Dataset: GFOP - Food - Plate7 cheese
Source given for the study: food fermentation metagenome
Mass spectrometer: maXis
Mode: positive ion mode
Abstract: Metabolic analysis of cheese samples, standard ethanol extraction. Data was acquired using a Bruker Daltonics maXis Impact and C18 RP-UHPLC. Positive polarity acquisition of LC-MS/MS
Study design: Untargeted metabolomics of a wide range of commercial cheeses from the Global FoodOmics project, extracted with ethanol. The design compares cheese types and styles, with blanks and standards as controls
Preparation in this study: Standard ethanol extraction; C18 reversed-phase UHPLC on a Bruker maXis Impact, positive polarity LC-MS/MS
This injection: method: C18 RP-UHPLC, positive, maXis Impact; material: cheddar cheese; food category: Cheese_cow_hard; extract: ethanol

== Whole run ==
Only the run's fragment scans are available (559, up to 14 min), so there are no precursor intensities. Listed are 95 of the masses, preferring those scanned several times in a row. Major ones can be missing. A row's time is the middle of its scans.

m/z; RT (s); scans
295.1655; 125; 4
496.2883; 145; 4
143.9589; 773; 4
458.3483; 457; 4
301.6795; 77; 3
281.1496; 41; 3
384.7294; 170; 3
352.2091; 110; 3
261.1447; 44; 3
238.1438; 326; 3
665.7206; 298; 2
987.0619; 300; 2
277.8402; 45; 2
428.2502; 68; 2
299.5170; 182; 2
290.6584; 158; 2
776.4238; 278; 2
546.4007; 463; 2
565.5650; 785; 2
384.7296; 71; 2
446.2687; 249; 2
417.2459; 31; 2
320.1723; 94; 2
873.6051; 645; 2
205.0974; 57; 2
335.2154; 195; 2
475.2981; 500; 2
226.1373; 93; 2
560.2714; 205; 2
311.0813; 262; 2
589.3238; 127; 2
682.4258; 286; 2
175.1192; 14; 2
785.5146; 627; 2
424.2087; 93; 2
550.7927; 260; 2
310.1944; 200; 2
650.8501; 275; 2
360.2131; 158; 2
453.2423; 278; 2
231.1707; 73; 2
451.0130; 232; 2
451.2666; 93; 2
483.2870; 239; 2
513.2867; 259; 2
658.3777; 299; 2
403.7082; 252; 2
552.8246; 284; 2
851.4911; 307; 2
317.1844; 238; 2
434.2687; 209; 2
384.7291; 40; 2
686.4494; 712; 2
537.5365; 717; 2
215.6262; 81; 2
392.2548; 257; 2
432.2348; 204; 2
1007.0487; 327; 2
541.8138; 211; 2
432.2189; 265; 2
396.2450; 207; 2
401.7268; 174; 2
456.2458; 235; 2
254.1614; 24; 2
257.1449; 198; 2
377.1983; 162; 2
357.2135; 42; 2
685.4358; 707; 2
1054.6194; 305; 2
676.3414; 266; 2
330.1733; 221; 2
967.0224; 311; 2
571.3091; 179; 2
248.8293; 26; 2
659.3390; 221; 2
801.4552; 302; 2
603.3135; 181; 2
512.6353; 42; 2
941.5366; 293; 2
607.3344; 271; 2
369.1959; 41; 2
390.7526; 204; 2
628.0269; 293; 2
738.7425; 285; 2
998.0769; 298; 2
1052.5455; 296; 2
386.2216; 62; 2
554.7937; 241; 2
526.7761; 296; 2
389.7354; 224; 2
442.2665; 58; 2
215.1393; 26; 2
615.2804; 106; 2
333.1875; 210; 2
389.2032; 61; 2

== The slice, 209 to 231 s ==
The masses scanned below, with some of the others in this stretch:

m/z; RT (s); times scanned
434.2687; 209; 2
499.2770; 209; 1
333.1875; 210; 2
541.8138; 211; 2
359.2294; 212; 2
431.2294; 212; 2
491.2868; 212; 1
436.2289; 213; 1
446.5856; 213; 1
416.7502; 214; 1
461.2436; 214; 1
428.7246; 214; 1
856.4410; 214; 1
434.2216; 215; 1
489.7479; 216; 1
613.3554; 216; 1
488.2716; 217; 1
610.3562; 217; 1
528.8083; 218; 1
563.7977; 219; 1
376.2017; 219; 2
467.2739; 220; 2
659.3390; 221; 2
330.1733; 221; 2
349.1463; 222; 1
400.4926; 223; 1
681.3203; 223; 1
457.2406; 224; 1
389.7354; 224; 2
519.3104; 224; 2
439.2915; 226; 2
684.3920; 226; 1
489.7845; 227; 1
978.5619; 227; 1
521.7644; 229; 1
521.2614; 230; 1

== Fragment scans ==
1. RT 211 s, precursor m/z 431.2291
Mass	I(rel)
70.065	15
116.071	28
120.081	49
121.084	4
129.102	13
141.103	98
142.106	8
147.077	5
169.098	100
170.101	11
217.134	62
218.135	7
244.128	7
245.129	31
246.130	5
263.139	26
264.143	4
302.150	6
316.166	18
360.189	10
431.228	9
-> Ion C22H31N4O5+, likely [M+H]+ of C22H30N4O5; structure open.
Fragment ions:
- 70.065 = C4H8N+
- 116.071 = C5H10NO2+
- 120.081 = C8H10N+
- 129.102 = C6H13N2O+
- 141.103 = C7H13N2O+
- 147.077 = C5H11N2O3+
- 169.098 = C8H13N2O2+
- 217.134 = C13H17N2O+
- 244.128 = C10H18N3O4+ loss of C12H13NO
- 245.129 = C14H17N2O2+ loss of C8H14N2O3
- 263.139 = C14H19N2O3+ loss of C8H12N2O2
- 302.150 = C16H20N3O3+ loss of C6H11NO2
- 316.166 = C17H22N3O3+ loss of C5H9NO2
- 431.228 = C22H31N4O5+ precursor
Structure candidates for C22H30N4O5 [M+H]+, most likely first:
- CC(N)C(=O)N1CCCC1C(=O)NC(Cc1ccccc1)C(=O)N1CCCC1C(=O)O (in silico) (0.22)
- something else (0.78)

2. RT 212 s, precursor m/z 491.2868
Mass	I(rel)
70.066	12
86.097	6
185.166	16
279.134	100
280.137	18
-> Ion C25H39N4O6+, likely [M+H]+ of C25H38N4O6; structure open.
Fragment ions:
- 70.066 = C4H8N+
- 86.097 = C5H12N+
- 185.166 = C10H21N2O+
- 279.134 = C14H19N2O4+
Structure candidates for C25H38N4O6 [M+H]+, most likely first:
- CCC(C)C(NC(=O)C(N)C(C)C)C(=O)N1CCCC1C(=O)NC(Cc1ccc(O)cc1)C(=O)O (in silico) (0.05)
- CC(C)CC(N)C(=O)NC(C(=O)N1CCCC1C(=O)NC(Cc1ccc(O)cc1)C(=O)O)C(C)C (in silico) (0.03)
- CCC(C)C(N)C(=O)NC(C(=O)N1CCCC1C(=O)NC(Cc1ccc(O)cc1)C(=O)O)C(C)C (in silico) (0.03)
- CC(C)CC(NC(=O)C(N)C(C)C)C(=O)N1CCCC1C(=O)NC(Cc1ccc(O)cc1)C(=O)O (in silico) (0.03)
- something else (0.86)

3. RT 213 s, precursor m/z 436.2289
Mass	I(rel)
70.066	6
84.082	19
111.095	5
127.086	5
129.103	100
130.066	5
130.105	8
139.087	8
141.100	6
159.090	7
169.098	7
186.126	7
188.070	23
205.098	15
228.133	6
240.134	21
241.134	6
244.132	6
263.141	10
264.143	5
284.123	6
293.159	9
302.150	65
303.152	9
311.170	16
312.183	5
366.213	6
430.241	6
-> Fragments with one fitting formula: 169.098 C8H13N2O2+, 130.066 C9H8N+, 129.103 C6H13N2O+.

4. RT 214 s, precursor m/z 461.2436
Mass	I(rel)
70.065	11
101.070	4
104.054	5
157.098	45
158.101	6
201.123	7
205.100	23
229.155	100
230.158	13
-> Ion formula C20H37N4O6S+; adduct and structure open.
Fragment ions:
- 70.065 = C4H8N+
- 104.054 = C4H10NS+
- 157.098 = C7H13N2O2+
- 201.123 = C9H17N2O3+
- 205.100 = C8H17N2O2S+
- 229.155 = C11H21N2O3+

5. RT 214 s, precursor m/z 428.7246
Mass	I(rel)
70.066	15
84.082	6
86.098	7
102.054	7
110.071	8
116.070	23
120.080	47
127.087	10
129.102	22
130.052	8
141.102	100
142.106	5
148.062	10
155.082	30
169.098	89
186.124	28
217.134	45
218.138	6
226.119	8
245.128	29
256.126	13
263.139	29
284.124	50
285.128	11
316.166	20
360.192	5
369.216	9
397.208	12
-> Fragments with one fitting formula: 169.098 C8H13N2O2+, 155.082 C7H11N2O2+, 148.062 C6H6N5+, 127.087 C6H11N2O+, 120.080 C8H10N+, 116.070 C5H10NO2+, 110.071 C5H8N3+, 102.054 C4H8NO2+.

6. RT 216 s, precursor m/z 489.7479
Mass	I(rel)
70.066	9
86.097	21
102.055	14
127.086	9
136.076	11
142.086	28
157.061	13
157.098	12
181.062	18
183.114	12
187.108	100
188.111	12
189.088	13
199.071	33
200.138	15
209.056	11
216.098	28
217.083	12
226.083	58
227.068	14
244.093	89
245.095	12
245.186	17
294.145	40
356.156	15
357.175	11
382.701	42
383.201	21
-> Fragments with one fitting formula: 157.061 C6H9N2O3+, 142.086 C7H12NO2+, 136.076 C8H10NO+, 127.086 C6H11N2O+, 102.055 C4H8NO2+, 86.097 C5H12N+.

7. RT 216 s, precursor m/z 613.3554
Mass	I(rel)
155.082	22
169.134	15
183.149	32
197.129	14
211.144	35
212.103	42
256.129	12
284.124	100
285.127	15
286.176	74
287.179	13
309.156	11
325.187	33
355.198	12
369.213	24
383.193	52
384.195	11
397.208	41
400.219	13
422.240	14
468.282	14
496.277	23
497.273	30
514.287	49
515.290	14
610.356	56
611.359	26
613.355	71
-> Fragments with one fitting formula: 169.134 C9H17N2O+, 155.082 C7H11N2O2+.

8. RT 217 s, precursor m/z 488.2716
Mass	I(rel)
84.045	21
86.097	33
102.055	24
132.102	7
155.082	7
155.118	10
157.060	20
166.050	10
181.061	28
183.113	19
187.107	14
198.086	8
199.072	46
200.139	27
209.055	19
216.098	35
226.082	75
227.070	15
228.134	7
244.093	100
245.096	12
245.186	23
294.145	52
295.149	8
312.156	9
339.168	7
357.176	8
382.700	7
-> Ion C21H38N5O8+, likely [M+H]+ of C21H37N5O8; structure open.
Fragment ions:
- 84.045 = C4H6NO+
- 86.097 = C5H12N+
- 102.055 = C4H8NO2+
- 132.102 = C6H14NO2+
- 155.082 = C7H11N2O2+
- 155.118 = C8H15N2O+
- 157.060 = C6H9N2O3+
- 166.050 = C8H8NO3+
- 181.061 = C8H9N2O3+
- 183.113 = C9H15N2O2+
- 187.107 = C8H15N2O3+
- 199.072 = C8H11N2O4+
- 200.139 = C9H18N3O2+
- 209.055 = C9H9N2O4+
- 216.098 = C8H14N3O4+
- 226.082 = C9H12N3O4+
- 227.070 = C14H11O3+
- 228.134 = C10H18N3O3+
- 244.093 = C9H14N3O5+
- 245.186 = C12H25N2O3+
- 294.145 = C14H20N3O4+ loss of C7H18N2O4
- 312.156 = C14H22N3O5+ loss of C7H16N2O3
- 357.176 = C15H25N4O6+ loss of C6H13NO2
Structure candidates for C21H37N5O8 [M+H]+, most likely first:
- CC(C)CC(NC(=O)C(CC(C)C)NC(=O)C(CC(N)=O)NC(=O)C(N)CCC(=O)O)C(=O)O (in silico) (0.06)
- CCC(C)C(NC(=O)C(CC(N)=O)NC(=O)C(N)CCC(=O)O)C(=O)NC(CC(C)C)C(=O)O (in silico) (0.05)
- CCC(C)C(NC(=O)C(CC(C)C)NC(=O)C(CC(N)=O)NC(=O)C(N)CCC(=O)O)C(=O)O (in silico) (0.03)
- something else (0.86)

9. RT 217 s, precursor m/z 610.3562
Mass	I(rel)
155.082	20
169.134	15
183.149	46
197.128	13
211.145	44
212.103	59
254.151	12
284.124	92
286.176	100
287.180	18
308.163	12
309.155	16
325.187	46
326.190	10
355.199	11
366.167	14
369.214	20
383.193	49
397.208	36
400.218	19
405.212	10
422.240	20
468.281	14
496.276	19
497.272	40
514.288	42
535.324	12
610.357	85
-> Ion C28H48N7O8+, likely [M+H]+ of C28H47N7O8; structure open.
Fragment ions:
- 155.082 = C7H11N2O2+
- 169.134 = C9H17N2O+
- 183.149 = C10H19N2O+
- 197.128 = C10H17N2O2+
- 211.145 = C11H19N2O2+
- 212.103 = C9H14N3O3+
- 254.151 = C14H22O4+•
- 284.124 = C12H18N3O5+
- 308.163 = C16H18N7+
- 355.199 = C16H27N4O5+
- 383.193 = C17H27N4O6+
- 397.208 = C18H29N4O6+
- 400.218 = C17H30N5O6+
- 422.240 = C20H32N5O5+ loss of C8H16N2O3
- 468.281 = C22H38N5O6+ loss of C6H10N2O2
- 496.276 = C23H38N5O7+ loss of C5H10N2O
- 497.272 = C22H37N6O7+ loss of C6H11NO
- 514.288 = C23H40N5O8+ loss of C5H8N2
- 535.324 = C26H43N6O6+ loss of C2H5NO2
- 610.357 = C28H48N7O8+ precursor

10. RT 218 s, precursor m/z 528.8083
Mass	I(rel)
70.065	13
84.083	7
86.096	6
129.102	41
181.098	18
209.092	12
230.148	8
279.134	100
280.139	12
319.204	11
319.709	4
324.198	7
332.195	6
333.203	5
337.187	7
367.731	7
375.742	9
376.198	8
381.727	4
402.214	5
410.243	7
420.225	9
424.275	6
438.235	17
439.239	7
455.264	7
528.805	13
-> Fragments with one fitting formula: 129.102 C6H13N2O+, 86.096 C5H12N+, 70.065 C4H8N+.

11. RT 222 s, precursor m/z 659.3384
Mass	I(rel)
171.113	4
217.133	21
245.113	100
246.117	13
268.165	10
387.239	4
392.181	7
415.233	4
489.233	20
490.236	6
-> [M+H]+ of C32H46N6O9; probably CC(NC(=O)C(N)C(C)C)C(=O)N1CCCC1C(=O)NC(Cc1ccccc1)C(=O)N1CCCC1C(=O)NC(CCC(=O)O)C(=O)O or a near isomer.
Fragment ions:
- 171.113 = C8H15N2O2+
- 217.133 = C13H17N2O+
- 245.113 = C10H17N2O5+
- 268.165 = C13H22N3O3+
- 392.181 = C19H26N3O6+
- 489.233 = C24H33N4O7+ loss of C8H14N2O2

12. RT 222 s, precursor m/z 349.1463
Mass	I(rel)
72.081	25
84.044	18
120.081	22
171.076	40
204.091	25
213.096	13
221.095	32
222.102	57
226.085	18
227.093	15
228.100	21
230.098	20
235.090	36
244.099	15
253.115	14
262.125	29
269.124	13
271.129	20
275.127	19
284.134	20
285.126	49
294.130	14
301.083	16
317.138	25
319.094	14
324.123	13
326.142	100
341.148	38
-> Fragments with one fitting formula: 171.076 C7H11N2O3+, 120.081 C8H10N+, 84.044 C4H6NO+, 72.081 C4H10N+.

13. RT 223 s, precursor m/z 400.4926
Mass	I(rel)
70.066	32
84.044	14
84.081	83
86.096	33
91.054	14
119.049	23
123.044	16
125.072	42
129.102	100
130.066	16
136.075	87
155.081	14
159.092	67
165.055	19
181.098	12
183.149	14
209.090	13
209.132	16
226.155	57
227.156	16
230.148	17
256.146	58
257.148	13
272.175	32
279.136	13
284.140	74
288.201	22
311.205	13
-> Fragments with one fitting formula: 159.092 C10H11N2+, 155.081 C7H11N2O2+, 136.075 C8H10NO+, 129.102 C6H13N2O+, 123.044 C7H7O2+, 91.054 C7H7+, 86.096 C5H12N+, 84.081 C5H10N+, 84.044 C4H6NO+, 70.066 C4H8N+.

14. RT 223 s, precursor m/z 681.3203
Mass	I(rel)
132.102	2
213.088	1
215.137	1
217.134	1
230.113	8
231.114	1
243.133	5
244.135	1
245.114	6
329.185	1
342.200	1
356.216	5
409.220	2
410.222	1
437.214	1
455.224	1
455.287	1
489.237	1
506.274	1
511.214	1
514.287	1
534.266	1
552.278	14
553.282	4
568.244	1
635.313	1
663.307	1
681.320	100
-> Comes out with scan 11, and together they fit one molecule, C32H46N6O9, as [M+H]+ there and [M+Na]+ here. Tentatively CC(NC(=O)C(N)C(C)C)C(=O)N1CCCC1C(=O)NC(Cc1ccccc1)C(=O)N1CCCC1C(=O)NC(CCC(=O)O)C(=O)O or a related isomer (C32H46N6O9, [M+Na]+). Another ion of the same compound would help confirm this.
Fragment ions:
- 132.102 = C6H14NO2+
- 215.137 = C8H20N2NaO3+
- 217.134 = C13H17N2O+
- 230.113 = C9H16N3O4+
- 329.185 = C19H25N2O3+
- 342.200 = C14H29N3NaO5+
- 356.216 = C15H31N3NaO5+
- 489.237 = C27H34N2NaO5+ loss of C5H12N4O4
- 552.278 = C27H39N5NaO6+ loss of C5H7NO3
- 681.320 = C32H46N6NaO9+ precursor

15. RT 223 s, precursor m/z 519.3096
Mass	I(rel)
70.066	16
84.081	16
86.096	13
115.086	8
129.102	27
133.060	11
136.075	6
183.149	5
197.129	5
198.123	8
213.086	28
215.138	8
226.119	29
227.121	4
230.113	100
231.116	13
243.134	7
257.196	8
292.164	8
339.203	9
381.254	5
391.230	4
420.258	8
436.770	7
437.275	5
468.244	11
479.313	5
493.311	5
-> Fragments with one fitting formula: 129.102 C6H13N2O+, 115.086 C5H11N2O+, 86.096 C5H12N+, 84.081 C5H10N+.

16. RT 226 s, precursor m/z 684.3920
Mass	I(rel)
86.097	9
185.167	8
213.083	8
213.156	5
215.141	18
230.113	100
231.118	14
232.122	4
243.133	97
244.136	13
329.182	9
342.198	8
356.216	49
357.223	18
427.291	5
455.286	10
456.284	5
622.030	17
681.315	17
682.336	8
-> Ion C31H54N7O10+, likely [M+H]+ of C31H53N7O10; structure open.
Fragment ions:
- 86.097 = C5H12N+
- 213.083 = C4H13N4O6+
- 215.141 = C13H17N3+•
- 230.113 = C9H16N3O4+
- 243.133 = C11H19N2O4+
- 329.182 = C14H25N4O5+

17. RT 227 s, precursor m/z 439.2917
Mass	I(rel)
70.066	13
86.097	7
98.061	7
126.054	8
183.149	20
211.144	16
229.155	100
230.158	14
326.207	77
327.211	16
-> Ion C22H39N4O5+, likely [M+H]+ of C22H38N4O5; structure open.
Fragment ions:
- 70.066 = C4H8N+
- 86.097 = C5H12N+
- 98.061 = C5H8NO+
- 126.054 = C6H8NO2+
- 183.149 = C10H19N2O+
- 211.144 = C11H19N2O2+
- 229.155 = C11H21N2O3+
- 326.207 = C16H28N3O4+ loss of C6H11NO
Structure candidates for C22H38N4O5 [M+H]+, most likely first:
- CC(C)CC(N)C(=O)N1CCCC1C(=O)N1CCCC1C(=O)NC(CC(C)C)C(=O)O (0.13)
- CCC(C)C(N)C(=O)N1CCCC1C(=O)N1CCCC1C(=O)NC(CC(C)C)C(=O)O (in silico) (0.06)
- CCC(C)C(N)C(=O)N1CCCC1C(=O)N1CCCC1C(=O)NC(C(=O)O)C(C)CC (in silico) (0.05)
- CCC(C)C(NC(=O)C1CCCN1C(=O)C1CCCN1C(=O)C(N)CC(C)C)C(=O)O (in silico) (0.04)
- something else (0.72)

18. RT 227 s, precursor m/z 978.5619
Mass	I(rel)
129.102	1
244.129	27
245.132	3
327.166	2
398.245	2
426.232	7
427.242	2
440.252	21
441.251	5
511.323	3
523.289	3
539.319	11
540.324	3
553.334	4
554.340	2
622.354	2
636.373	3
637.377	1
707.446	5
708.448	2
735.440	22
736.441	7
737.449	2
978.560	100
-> Ion formula probably C45H76N11O13+.
Fragment ions:
- 129.102 = C6H13N2O+
- 244.129 = C10H18N3O4+
- 398.245 = C23H32N3O3+
- 978.560 = C45H76N11O13+ precursor

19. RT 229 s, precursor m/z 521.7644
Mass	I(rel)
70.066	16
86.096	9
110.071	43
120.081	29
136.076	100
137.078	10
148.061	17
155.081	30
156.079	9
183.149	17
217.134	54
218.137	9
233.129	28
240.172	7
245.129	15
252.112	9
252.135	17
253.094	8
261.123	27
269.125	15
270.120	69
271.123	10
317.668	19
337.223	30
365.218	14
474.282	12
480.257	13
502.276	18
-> Fragments with one fitting formula: 155.081 C7H11N2O2+, 148.061 C5H10NO4+, 136.076 C8H10NO+, 120.081 C8H10N+, 110.071 C5H8N3+, 86.096 C5H12N+.

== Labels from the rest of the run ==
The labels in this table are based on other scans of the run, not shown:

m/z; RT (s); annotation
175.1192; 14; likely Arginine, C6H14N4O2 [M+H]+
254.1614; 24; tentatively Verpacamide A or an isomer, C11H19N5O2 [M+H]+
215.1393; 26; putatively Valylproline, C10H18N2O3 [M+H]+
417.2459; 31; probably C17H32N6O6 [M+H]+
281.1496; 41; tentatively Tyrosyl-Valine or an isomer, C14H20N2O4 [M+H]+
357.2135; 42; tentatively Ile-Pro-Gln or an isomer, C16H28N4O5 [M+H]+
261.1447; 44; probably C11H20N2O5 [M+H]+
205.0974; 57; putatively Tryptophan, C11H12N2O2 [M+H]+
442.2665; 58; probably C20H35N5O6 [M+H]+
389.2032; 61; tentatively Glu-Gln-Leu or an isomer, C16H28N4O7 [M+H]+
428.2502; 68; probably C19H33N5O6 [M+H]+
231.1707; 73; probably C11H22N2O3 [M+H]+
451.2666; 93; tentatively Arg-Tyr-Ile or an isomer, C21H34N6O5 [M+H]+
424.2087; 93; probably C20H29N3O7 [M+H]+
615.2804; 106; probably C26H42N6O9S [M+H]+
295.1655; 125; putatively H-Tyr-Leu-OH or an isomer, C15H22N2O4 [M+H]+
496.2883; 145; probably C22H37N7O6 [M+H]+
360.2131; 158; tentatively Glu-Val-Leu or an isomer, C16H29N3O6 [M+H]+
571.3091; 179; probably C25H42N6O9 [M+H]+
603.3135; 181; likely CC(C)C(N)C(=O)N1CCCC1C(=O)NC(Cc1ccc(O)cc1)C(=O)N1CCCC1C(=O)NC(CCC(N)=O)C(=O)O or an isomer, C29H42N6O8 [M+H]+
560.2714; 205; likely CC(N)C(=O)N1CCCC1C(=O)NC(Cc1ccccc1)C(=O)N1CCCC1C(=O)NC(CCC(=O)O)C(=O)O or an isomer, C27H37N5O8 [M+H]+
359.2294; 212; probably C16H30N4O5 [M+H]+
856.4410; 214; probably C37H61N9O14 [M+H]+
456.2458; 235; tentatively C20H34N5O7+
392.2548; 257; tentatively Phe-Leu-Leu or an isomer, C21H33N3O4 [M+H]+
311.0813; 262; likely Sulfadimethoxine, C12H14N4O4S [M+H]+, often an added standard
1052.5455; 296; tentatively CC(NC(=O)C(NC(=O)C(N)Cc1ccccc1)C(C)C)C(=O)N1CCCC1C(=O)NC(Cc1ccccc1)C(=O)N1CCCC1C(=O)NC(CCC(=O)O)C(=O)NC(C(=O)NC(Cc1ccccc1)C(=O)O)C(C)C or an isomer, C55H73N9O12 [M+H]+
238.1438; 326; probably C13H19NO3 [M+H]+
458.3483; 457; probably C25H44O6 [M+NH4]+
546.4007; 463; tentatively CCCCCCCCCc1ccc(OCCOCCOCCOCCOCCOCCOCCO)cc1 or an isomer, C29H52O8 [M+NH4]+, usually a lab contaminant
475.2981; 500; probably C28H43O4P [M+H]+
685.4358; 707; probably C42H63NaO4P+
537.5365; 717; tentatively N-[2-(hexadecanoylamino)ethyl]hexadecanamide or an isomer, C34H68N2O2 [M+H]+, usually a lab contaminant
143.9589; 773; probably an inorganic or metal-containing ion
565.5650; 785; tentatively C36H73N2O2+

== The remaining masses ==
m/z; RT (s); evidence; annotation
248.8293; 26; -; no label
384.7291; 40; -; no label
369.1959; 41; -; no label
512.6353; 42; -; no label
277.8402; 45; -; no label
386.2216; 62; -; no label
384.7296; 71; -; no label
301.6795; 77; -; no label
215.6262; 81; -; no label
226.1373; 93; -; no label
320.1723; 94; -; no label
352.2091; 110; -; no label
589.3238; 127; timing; probably [2M+H]+ of the molecule that gives 295.1655 (putatively H-Tyr-Leu-OH or an isomer)
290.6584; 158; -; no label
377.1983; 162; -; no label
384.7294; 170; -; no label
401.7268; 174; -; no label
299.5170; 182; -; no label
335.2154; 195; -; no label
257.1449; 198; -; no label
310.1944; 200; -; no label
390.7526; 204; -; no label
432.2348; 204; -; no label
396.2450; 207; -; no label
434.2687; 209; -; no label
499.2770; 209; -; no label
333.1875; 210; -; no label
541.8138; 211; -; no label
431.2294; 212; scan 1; probably C22H30N4O5 [M+H]+
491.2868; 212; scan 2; probably C25H38N4O6 [M+H]+
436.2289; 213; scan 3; no label
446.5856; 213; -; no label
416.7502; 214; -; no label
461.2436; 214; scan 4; C20H37N4O6S+
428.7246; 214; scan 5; no label
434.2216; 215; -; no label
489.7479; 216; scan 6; no label
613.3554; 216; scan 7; no label
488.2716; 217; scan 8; probably C21H37N5O8 [M+H]+
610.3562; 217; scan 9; probably C28H47N7O8 [M+H]+
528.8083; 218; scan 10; no label
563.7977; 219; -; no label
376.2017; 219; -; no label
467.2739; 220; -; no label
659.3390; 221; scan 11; likely CC(NC(=O)C(N)C(C)C)C(=O)N1CCCC1C(=O)NC(Cc1ccccc1)C(=O)N1CCCC1C(=O)NC(CCC(=O)O)C(=O)O or an isomer, C32H46N6O9 [M+H]+
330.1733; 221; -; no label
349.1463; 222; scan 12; no label
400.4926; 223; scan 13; no label
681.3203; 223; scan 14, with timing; probably [M+Na]+ of the molecule that gives 659.3390 (C32H46N6O9)
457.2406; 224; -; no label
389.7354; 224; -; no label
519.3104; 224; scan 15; no label
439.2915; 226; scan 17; probably C22H38N4O5 [M+H]+
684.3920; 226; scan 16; probably C31H53N7O10 [M+H]+
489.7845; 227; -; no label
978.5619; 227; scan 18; tentatively C45H76N11O13+
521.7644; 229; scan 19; no label
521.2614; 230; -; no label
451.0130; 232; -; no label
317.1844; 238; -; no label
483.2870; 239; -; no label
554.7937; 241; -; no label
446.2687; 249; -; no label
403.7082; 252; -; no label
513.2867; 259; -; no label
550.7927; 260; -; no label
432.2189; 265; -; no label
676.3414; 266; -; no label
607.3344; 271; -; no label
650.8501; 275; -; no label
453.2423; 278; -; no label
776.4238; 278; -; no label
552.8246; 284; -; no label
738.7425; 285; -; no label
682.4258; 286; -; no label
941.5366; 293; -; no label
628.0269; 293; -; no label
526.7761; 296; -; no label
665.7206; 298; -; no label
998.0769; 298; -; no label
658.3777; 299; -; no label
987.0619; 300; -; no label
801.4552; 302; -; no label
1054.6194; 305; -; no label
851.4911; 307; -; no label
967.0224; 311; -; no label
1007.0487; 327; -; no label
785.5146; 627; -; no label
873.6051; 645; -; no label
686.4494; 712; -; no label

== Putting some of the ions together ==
- At 125 s, 2 masses probably come from one molecule, putatively H-Tyr-Leu-OH or an isomer (C15H22N2O4): 295.1655 [M+H]+ and 589.3238 [2M+H]+.
- At 221 s, 2 masses probably come from one molecule, likely CC(NC(=O)C(N)C(C)C)C(=O)N1CCCC1C(=O)NC(Cc1ccccc1)C(=O)N1CCCC1C(=O)NC(CCC(=O)O)C(=O)O or an isomer (C32H46N6O9): 659.3390 [M+H]+ and 681.3203 [M+Na]+.